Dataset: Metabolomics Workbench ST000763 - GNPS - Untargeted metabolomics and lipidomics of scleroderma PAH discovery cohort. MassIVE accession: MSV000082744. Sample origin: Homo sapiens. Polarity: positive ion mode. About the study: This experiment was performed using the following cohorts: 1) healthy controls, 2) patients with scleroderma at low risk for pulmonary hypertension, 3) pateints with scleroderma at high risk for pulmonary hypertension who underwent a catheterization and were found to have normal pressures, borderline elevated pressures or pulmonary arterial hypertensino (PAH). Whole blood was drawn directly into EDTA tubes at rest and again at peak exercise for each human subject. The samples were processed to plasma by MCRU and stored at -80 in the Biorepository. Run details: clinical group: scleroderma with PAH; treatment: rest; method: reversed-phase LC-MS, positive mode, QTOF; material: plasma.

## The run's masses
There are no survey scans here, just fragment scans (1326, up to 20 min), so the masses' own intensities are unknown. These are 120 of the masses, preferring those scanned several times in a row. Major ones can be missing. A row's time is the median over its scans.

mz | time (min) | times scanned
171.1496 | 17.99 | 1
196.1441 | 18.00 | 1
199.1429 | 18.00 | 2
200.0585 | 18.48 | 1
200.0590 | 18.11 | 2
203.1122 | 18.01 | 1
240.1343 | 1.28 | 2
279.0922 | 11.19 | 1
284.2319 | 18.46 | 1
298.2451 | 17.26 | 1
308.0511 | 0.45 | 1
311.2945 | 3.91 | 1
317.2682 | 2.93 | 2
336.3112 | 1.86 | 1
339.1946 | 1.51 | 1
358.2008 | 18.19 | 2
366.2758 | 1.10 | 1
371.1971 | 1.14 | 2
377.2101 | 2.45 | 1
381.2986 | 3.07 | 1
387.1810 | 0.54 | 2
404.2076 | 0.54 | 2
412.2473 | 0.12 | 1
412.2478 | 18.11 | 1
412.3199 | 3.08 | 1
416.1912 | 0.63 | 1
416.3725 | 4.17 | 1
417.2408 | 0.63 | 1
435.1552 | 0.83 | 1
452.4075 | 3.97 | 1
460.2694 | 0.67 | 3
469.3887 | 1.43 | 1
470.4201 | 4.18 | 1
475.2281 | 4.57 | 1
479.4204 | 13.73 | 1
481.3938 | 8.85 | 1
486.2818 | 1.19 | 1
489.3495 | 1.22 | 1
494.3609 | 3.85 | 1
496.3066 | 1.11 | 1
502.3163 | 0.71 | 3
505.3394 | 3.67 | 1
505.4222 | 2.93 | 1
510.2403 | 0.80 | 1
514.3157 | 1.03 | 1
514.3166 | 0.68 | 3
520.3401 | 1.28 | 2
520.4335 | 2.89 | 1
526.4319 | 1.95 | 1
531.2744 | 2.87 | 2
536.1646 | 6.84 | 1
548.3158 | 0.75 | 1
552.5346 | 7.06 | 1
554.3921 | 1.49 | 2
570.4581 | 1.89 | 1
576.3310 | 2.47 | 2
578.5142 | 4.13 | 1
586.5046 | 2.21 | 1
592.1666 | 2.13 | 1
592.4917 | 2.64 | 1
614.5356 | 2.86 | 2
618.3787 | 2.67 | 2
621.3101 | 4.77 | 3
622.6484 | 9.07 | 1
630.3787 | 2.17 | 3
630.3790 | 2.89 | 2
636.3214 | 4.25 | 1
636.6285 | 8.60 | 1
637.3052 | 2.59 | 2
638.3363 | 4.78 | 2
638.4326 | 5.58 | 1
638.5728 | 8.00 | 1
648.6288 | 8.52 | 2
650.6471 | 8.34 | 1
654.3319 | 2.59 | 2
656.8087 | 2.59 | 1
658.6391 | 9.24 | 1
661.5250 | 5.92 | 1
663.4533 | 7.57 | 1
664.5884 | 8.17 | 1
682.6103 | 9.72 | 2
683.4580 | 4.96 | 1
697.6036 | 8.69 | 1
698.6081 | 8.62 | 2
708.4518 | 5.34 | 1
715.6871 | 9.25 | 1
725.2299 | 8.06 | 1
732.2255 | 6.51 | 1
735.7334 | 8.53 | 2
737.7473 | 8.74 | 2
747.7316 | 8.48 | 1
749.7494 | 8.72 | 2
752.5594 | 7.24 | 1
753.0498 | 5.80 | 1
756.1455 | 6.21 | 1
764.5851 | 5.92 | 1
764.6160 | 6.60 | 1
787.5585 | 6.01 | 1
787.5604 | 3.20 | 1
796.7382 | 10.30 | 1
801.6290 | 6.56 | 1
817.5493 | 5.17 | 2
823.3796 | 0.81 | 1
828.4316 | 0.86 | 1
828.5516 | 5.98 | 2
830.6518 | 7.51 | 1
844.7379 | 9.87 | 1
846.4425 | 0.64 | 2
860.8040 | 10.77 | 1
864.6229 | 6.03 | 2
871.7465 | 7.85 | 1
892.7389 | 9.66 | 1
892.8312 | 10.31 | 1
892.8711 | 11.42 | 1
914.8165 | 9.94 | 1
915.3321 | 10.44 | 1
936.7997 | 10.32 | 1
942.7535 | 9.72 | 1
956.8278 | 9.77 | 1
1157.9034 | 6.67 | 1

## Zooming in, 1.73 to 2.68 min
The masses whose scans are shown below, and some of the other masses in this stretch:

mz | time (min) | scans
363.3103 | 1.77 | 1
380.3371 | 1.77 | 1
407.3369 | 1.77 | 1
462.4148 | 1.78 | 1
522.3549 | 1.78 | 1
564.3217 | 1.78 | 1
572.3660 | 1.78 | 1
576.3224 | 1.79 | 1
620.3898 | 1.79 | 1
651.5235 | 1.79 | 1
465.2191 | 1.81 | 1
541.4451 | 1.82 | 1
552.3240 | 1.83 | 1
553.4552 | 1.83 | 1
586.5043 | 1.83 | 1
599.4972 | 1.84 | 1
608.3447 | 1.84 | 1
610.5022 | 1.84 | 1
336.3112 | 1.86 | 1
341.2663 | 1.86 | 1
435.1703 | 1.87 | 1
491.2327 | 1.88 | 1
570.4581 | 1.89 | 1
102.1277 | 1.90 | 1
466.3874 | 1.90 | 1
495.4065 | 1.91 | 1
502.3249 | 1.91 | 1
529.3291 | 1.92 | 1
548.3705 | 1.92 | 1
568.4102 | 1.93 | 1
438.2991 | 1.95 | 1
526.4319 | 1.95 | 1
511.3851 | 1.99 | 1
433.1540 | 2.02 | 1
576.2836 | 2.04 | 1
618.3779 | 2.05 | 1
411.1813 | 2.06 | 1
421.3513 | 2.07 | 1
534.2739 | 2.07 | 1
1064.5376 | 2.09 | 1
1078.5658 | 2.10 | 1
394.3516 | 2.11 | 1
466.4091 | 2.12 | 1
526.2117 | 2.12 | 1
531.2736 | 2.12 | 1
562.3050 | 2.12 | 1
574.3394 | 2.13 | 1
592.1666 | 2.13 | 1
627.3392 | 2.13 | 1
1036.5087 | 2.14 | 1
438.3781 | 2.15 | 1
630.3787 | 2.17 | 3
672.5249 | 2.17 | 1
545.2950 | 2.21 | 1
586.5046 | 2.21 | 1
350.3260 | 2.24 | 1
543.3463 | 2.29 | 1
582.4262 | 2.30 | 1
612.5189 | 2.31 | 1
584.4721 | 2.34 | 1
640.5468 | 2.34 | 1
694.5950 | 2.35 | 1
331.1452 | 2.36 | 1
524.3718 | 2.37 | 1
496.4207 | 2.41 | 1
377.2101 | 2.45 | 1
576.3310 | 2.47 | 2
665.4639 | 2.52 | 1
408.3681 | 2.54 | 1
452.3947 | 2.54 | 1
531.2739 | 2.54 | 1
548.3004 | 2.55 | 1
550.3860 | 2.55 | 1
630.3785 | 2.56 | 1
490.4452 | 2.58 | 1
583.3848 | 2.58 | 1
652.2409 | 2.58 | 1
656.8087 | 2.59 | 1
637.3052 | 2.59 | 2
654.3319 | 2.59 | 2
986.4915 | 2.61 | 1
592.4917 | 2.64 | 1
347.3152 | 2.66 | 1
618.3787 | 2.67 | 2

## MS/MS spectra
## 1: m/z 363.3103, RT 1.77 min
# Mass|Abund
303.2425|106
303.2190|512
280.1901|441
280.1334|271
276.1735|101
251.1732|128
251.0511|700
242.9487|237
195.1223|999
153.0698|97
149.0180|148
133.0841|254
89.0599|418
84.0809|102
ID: By mass alone: 89.0599 C4H9O2+, 84.0809 C5H10N+. Often a marker: 89.0599 (polyethylene glycol unit); isomers are possible.

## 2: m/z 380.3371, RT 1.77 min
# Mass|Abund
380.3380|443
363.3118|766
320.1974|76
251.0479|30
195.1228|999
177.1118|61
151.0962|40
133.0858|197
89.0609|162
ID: Likely 3,6,9,12-Tetraoxatetracosan-1-ol, CCCCCCCCCCCCOCCOCCOCCOCCO or a close isomer (C20H42O5, [M+NH4]+). Confidence 0.79. Class: Organooxygen compounds.
Annotated peaks:
- 380.3380: precursor
- 363.3118: C20H43O5+
- 195.1228: C8H19O5+
- 151.0962: C6H15O4+

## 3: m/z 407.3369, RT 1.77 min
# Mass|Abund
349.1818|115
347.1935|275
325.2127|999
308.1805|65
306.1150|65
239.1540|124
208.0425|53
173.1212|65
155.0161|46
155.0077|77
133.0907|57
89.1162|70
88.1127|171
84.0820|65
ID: Ion formula C22H47O6+; adduct and structure open. A better scan would help confirm this.

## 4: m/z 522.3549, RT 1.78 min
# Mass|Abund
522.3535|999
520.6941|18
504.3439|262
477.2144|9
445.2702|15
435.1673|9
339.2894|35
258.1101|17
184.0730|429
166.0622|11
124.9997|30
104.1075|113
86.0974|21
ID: [M+H]+ of LPC 18:1, C26H52NO7P (rule-based lipid annotation).
Annotated peaks:
- 522.3535: precursor
- 504.3439: C26H51NO6P+
- 339.2894: C21H39O3+
- 184.0730: C5H15NO4P+
- 124.9997: C2H6O4P+
- 104.1075: C5H14NO+
- 86.0974: C5H12N+

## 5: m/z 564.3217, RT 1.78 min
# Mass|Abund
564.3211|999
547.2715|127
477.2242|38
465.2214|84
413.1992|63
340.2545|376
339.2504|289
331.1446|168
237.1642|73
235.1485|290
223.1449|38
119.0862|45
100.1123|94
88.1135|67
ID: By mass alone: 119.0862 C9H11+, 100.1123 C6H14N+.

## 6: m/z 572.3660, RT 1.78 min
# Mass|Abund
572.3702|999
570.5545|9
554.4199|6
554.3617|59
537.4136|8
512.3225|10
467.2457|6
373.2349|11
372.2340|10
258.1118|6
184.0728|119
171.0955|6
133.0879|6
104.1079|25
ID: Ion C30H55NO7P+, likely [M+H]+ of C30H54NO7P; structure open. Confidence 0.76. Class: Glycerophospholipids.
Annotated peaks:
- 572.3702: precursor
- 554.3617: C30H53NO6P+
- 373.2349: C16H38O7P+
- 184.0728: C5H15NO4P+
- 104.1079: C5H14NO+

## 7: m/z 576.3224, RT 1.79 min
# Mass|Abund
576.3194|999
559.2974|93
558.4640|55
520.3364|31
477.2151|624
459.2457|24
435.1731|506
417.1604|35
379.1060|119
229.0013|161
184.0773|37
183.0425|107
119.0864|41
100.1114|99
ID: Precursor loses NH3 to 559.2974. By mass alone: 119.0864 C9H11+, 100.1114 C6H14N+.

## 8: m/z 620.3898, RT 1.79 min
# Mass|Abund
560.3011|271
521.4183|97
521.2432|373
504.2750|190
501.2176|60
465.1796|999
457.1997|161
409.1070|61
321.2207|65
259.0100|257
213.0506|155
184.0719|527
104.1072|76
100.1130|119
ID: Ion formula probably C31H59NO9P+. A better scan would help confirm this.

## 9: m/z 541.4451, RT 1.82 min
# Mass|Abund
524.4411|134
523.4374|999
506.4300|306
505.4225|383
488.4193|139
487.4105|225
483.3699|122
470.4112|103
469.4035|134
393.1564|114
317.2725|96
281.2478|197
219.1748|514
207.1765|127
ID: Ion formula probably C32H61O6+. A better scan would help confirm this. Confidence 0.75.
Annotated peaks:
- 523.4374: C32H59O5+
- 505.4225: C32H57O4+
- 483.3699: C28H51O6+
- 470.4112: C32H54O2+•
- 469.4035: C32H53O2+
- 281.2478: C18H33O2+
- 219.1748: C15H23O+

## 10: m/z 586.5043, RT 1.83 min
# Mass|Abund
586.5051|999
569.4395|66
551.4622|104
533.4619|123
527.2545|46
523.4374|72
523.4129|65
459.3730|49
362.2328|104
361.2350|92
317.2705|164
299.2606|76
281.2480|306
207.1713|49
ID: Ion formula probably C34H68NO6+. A better scan would help confirm this.

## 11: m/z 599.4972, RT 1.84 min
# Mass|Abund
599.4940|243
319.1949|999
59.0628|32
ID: Ion formula probably C34H67N2O6+. Another ion of the same compound would help confirm this.

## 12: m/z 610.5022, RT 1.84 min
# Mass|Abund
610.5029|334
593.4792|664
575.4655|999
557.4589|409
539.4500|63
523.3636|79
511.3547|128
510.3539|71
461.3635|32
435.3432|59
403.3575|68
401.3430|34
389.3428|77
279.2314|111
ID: Ion C36H68NO6+, likely [M+NH4]+ of C36H64O6; structure open. Confidence 0.97.
Annotated peaks:
- 610.5029: precursor
- 593.4792: C36H65O6+
- 575.4655: C36H63O5+
- 557.4589: C36H61O4+
- 403.3575: C27H47O2+
- 389.3428: C26H45O2+
- 279.2314: C18H31O2+

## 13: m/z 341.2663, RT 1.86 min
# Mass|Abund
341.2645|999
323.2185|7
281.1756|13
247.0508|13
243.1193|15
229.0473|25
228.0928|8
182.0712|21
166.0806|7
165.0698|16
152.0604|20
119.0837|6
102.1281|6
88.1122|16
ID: By mass alone: 102.1281 C6H16N+, 88.1122 C5H14N+.

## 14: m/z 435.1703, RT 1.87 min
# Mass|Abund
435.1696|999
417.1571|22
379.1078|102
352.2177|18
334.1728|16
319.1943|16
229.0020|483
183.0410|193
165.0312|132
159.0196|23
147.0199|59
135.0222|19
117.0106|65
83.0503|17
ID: Ion C19H33O7P2+, likely [M+H]+ of C19H32O7P2; structure open. Confidence 0.94. Class: Benzene and substituted derivatives.
Annotated peaks:
- 435.1696: precursor
- 417.1571: C19H31O6P2+
- 379.1078: C15H25O7P2+
- 229.0020: C5H11O6P2+
- 165.0312: C5H10O4P+
- 147.0199: C5H8O3P+
Structure candidates for C19H32O7P2 [M+H]+, most likely first:
- 0.20 CC(C)(C)c1ccc(OP2OCC(CO)(COP(O)O)CO2)c(C(C)(C)C)c1 (in silico)
- 0.80 something else

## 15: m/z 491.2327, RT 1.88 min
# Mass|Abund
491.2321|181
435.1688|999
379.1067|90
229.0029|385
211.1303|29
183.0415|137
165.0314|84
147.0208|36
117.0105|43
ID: Ion formula probably C23H41O7P2+. Confidence 0.59. Class: Benzene and substituted derivatives.
Annotated peaks:
- 491.2321: precursor
- 435.1688: C19H33O7P2+
- 379.1067: C15H25O7P2+
- 229.0029: C5H11O6P2+
- 165.0314: C5H10O4P+

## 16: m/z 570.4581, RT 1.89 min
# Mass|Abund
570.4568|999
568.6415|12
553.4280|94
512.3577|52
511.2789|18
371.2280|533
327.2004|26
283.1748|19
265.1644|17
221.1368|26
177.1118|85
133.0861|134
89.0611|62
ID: Ion C29H64NO9+, likely [M+NH4]+ of C29H60O9; structure open. Confidence 0.96. Class: Organooxygen compounds.
Annotated peaks:
- 570.4568: precursor
- 371.2280: C16H35O9+
- 327.2004: C14H31O8+
- 177.1118: C8H17O4+
- 133.0861: C6H13O3+
Structure candidates for C29H60O9 [M+NH4]+, most likely first:
- 0.23 CCCCCCCCCCCC(C)OCCOCCOCCOCCOCCOCCOCCOCCO
- 0.06 CCCCCCCCCCCCCOCCOCCOCCOCCOCCOCCOCCOCCO
- 0.03 CCCCCCC(CCCCCC)OCCOCCOCCOCCOCCOCCOCCOCCO (in silico)
- 0.68 something else

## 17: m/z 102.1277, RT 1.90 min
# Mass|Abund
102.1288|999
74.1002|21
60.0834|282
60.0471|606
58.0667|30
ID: Ion formula probably C6H16N+.

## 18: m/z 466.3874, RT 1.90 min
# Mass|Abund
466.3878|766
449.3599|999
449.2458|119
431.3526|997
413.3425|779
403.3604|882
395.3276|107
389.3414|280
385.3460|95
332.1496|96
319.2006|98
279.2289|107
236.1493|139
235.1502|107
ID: Ion formula probably C28H52NO4+. A better scan would help confirm this.

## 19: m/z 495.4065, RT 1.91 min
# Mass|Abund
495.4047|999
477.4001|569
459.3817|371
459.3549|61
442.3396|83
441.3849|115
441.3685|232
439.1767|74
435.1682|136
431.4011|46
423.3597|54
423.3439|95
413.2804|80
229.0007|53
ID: Ion formula C30H55O5+; adduct and structure open. A better scan would help confirm this.

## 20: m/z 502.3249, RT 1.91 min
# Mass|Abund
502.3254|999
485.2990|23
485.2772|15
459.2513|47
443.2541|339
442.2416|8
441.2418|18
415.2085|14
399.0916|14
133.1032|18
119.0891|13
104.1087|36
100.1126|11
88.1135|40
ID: Likely the lipid LPC O-16:1 (C24H50NO6P, [M+Na]+). Confidence 0.80.
Annotated peaks:
- 502.3254: precursor
- 485.2990: C24H47NaO6P+
- 443.2541: C21H41NaO6P+

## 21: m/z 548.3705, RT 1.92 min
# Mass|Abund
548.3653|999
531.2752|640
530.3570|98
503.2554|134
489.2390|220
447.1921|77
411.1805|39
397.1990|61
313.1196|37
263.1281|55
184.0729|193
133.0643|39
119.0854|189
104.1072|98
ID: LPC 20:2, C28H54NO7P, [M+H]+; lysophosphatidylcholine by its class-specific fragments.
Annotated peaks:
- 548.3653: precursor
- 263.1281: C15H19O4+
- 184.0729: C5H15NO4P+
- 133.0643: C9H9O+
- 119.0854: C9H11+
- 104.1072: C5H14NO+

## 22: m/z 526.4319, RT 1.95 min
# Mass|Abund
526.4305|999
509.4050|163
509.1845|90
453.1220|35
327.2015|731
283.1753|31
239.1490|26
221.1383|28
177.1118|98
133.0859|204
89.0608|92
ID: Ion C27H60NO8+, likely [M+NH4]+ of C27H56O8; structure open. Confidence 0.92. Class: Organooxygen compounds.
Annotated peaks:
- 526.4305: precursor
- 509.4050: C27H57O8+
- 327.2015: C14H31O8+
- 283.1753: C12H27O7+

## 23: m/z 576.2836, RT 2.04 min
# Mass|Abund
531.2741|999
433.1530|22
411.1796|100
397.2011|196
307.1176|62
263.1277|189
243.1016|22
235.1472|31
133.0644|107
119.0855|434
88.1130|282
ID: By mass alone: 119.0855 C9H11+, 88.1130 C5H14N+.

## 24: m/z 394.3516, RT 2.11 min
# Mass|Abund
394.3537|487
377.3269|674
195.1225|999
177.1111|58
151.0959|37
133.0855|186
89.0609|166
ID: Ion C21H48NO5+, likely [M+NH4]+ of C21H44O5; structure open. Confidence 0.95. Class: Organooxygen compounds.
Annotated peaks:
- 394.3537: precursor
- 377.3269: C21H45O5+
- 195.1225: C8H19O5+
Structure candidates for C21H44O5 [M+NH4]+, most likely first:
- 0.26 2-[2-[2-(2-tridecoxyethoxy)ethoxy]ethoxy]ethanol, CCCCCCCCCCCCCOCCOCCOCCOCCO
- 0.03 2-[2-[2-[2-(11-methyldodecoxy)ethoxy]ethoxy]ethoxy]ethanol, CC(C)CCCCCCCCCCOCCOCCOCCOCCO
- 0.71 something else

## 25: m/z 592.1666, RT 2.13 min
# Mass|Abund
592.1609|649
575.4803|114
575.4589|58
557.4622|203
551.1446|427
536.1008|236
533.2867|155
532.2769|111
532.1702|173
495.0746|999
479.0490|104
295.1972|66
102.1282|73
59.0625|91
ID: By mass alone: 102.1282 C6H16N+.

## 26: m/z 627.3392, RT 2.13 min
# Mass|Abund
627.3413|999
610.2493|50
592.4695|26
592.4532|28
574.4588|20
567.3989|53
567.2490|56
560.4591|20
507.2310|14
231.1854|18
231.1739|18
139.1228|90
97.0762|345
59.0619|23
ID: By mass alone: 139.1228 C8H15N2+, 97.0762 C5H9N2+.

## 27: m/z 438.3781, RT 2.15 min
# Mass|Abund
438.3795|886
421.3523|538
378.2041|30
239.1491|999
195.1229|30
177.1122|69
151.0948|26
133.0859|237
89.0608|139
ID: Ion C23H52NO6+, likely [M+NH4]+ of C23H48O6; structure open. Confidence 0.98. Class: Organooxygen compounds.
Annotated peaks:
- 438.3795: precursor
- 421.3523: C23H49O6+
- 239.1491: C10H23O6+
Structure candidates for C23H48O6 [M+NH4]+, most likely first:
- 0.20 2-[2-[2-[2-(2-tridecoxyethoxy)ethoxy]ethoxy]ethoxy]ethanol, CCCCCCCCCCCCCOCCOCCOCCOCCOCCO
- 0.08 CCCCCCCCCCCC(C)OCCOCCOCCOCCOCCO (in silico)
- 0.03 CC(C)CC(C)CCCC(C)CCOCCOCCOCCOCCOCCO
- 0.69 something else

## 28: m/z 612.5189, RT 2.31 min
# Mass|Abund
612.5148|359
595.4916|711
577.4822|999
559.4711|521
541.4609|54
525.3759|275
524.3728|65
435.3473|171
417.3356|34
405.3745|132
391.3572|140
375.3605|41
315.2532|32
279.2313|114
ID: Ion C36H70NO6+, likely [M+NH4]+ of C36H66O6; structure open. Confidence 0.86.
Annotated peaks:
- 612.5148: precursor
- 595.4916: C36H67O6+
- 577.4822: C36H65O5+
- 559.4711: C36H63O4+
- 541.4609: C36H61O3+
- 405.3745: C27H49O2+
- 391.3572: C26H47O2+
- 375.3605: C26H47O+
- 279.2313: C18H31O2+

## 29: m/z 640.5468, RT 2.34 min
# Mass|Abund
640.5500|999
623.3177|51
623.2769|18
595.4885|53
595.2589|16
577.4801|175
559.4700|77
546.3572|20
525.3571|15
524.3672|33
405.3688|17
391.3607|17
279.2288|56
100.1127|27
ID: Precursor loses C2H7N to 595.4885. By mass alone: 100.1127 C6H14N+.

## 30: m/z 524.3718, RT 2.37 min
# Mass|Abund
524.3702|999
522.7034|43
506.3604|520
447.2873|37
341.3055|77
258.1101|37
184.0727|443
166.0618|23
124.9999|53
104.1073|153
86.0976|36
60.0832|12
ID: [M+H]+ of LPC 18:0, C26H54NO7P (rule-based lipid annotation). The spectrum gives chain length, not branching or attachment site.
Annotated peaks:
- 524.3702: precursor
- 506.3604: C26H53NO6P+
- 447.2873: C23H44O6P+
- 341.3055: C21H41O3+
- 258.1101: C8H21NO6P+
- 184.0727: C5H15NO4P+
- 124.9999: C2H6O4P+
- 104.1073: C5H14NO+

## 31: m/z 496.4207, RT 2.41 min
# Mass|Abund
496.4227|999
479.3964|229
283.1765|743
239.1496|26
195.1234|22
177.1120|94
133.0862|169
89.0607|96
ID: Ion C26H58NO7+, likely [M+NH4]+ of C26H54O7; structure open. Confidence 0.99. Class: Organooxygen compounds.
Annotated peaks:
- 496.4227: precursor
- 479.3964: C26H55O7+
- 283.1765: C12H27O7+

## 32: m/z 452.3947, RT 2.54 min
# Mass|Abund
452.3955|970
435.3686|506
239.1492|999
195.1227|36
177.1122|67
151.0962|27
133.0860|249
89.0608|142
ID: Ion C24H54NO6+, likely [M+NH4]+ of C24H50O6; structure open. Confidence 0.98. Class: Organooxygen compounds.
Annotated peaks:
- 452.3955: precursor
- 435.3686: C24H51O6+
- 239.1492: C10H23O6+
Structure candidates for C24H50O6 [M+NH4]+, most likely first:
- 0.43 CCCCCCCCCCCCCCOCCOCCOCCOCCOCCO
- 0.05 CCCCCCCCCCCCC(C)OCCOCCOCCOCCOCCO (in silico)
- 0.52 something else

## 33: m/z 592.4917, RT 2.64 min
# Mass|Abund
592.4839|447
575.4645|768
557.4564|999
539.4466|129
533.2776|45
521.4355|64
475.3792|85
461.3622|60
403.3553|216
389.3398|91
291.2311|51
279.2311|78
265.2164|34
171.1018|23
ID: Ion C36H66NO5+, likely [M+NH4]+ of C36H62O5; structure open. Confidence 0.93.
Annotated peaks:
- 575.4645: C36H63O5+
- 557.4564: C36H61O4+
- 539.4466: C36H59O3+
- 521.4355: C36H57O2+
- 475.3792: C30H51O4+
- 461.3622: C29H49O4+
- 403.3553: C27H47O2+
- 389.3398: C26H45O2+
- 291.2311: C19H31O2+
- 279.2311: C18H31O2+

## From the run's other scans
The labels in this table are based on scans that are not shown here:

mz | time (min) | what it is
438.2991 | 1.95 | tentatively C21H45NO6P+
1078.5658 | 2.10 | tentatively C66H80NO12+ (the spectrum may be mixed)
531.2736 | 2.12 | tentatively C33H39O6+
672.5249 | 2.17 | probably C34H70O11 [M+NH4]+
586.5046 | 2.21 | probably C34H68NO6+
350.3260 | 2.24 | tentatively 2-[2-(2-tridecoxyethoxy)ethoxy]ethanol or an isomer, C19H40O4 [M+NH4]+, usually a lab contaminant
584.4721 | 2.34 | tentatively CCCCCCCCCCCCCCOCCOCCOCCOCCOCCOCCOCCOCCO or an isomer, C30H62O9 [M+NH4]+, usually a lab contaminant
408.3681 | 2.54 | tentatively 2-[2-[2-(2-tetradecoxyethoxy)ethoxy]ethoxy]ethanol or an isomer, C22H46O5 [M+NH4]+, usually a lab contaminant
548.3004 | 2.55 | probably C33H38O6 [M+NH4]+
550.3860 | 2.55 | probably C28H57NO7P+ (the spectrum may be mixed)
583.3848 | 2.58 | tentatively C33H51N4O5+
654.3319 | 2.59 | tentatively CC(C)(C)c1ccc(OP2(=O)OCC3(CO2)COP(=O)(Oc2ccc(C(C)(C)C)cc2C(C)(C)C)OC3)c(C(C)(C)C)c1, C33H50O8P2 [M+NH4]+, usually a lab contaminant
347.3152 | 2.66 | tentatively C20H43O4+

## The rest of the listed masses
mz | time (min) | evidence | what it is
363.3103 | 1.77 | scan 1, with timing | probably [M+H]+ of the molecule that gives 380.3371 (likely 3,6,9,12-Tetraoxatetracosan-1-ol or an isomer), usually a lab contaminant
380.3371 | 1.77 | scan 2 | likely 3,6,9,12-Tetraoxatetracosan-1-ol or an isomer, C20H42O5 [M+NH4]+, usually a lab contaminant
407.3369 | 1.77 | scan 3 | probably C22H47O6+
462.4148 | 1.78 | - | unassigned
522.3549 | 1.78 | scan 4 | LPC 18:1, C26H52NO7P [M+H]+
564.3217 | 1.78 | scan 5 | unassigned
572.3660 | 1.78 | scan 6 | probably C30H54NO7P [M+H]+
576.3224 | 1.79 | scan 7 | unassigned
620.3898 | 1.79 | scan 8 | tentatively C31H59NO9P+
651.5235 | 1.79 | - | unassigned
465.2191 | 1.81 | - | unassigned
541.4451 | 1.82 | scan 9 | tentatively C32H61O6+
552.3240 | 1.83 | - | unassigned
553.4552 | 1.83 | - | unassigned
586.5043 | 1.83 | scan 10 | tentatively C34H68NO6+
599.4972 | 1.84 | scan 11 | tentatively C34H67N2O6+
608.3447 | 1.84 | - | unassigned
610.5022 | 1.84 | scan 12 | probably C36H64O6 [M+NH4]+
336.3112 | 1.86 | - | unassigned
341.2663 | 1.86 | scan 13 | unassigned
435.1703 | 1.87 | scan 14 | probably C19H32O7P2 [M+H]+
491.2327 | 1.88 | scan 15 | tentatively C23H41O7P2+
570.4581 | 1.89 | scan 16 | probably C29H60O9 [M+NH4]+
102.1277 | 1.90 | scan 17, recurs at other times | tentatively C6H16N+ (perhaps background, or a peak's tail)
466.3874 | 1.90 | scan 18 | tentatively C28H52NO4+
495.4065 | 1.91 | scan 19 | probably C30H55O5+
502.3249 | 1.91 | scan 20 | likely LPC O-16:1, C24H50NO6P [M+Na]+
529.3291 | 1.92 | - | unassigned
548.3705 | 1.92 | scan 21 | LPC 20:2, C28H54NO7P [M+H]+
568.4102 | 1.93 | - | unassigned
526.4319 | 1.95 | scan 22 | probably C27H56O8 [M+NH4]+
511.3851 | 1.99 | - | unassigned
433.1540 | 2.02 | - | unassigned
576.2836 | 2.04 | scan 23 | unassigned
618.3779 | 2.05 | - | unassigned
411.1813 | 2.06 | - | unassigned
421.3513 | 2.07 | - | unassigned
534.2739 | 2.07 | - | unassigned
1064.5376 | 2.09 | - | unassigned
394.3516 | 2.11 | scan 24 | probably C21H44O5 [M+NH4]+
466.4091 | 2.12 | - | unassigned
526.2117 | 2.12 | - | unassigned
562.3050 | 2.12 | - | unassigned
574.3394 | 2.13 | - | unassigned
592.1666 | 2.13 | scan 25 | unassigned
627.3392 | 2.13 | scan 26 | unassigned
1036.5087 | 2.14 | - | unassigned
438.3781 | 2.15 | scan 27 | probably C23H48O6 [M+NH4]+
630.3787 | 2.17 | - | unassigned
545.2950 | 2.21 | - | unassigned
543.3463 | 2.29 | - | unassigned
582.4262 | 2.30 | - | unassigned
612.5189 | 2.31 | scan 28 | probably C36H66O6 [M+NH4]+
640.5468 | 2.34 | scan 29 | unassigned
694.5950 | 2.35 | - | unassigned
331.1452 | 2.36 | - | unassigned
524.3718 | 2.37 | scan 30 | LPC 18:0, C26H54NO7P [M+H]+
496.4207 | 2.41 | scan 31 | probably C26H54O7 [M+NH4]+
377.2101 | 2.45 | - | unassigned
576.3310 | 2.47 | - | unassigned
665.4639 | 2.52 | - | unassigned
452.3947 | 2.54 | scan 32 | probably C24H50O6 [M+NH4]+
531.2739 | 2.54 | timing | probably [M+H]+ of the molecule that gives 548.3004 (C33H38O6)
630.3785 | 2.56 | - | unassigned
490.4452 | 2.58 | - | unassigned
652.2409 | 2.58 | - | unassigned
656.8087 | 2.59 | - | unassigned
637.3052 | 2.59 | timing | probably [M+H]+ of the molecule that gives 654.3319 (C33H50O8P2), usually a lab contaminant
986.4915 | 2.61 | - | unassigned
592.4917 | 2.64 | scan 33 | probably C36H62O5 [M+NH4]+
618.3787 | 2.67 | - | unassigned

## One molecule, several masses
- At 1.77 min, 2 masses probably come from one molecule, likely 3,6,9,12-Tetraoxatetracosan-1-ol or an isomer (C20H42O5), usually a lab contaminant: 380.3371 [M+NH4]+ and 363.3103 [M+H]+.
- At 2.55 min, 2 masses probably come from one molecule, C33H38O6: 548.3004 [M+NH4]+ and 531.2739 [M+H]+.
- At 2.59 min, 2 masses probably come from one molecule, tentatively CC(C)(C)c1ccc(OP2(=O)OCC3(CO2)COP(=O)(Oc2ccc(C(C)(C)C)cc2C(C)(C)C)OC3)c(C(C)(C)C)c1 (C33H50O8P2), usually a lab contaminant: 654.3319 [M+NH4]+ and 637.3052 [M+H]+.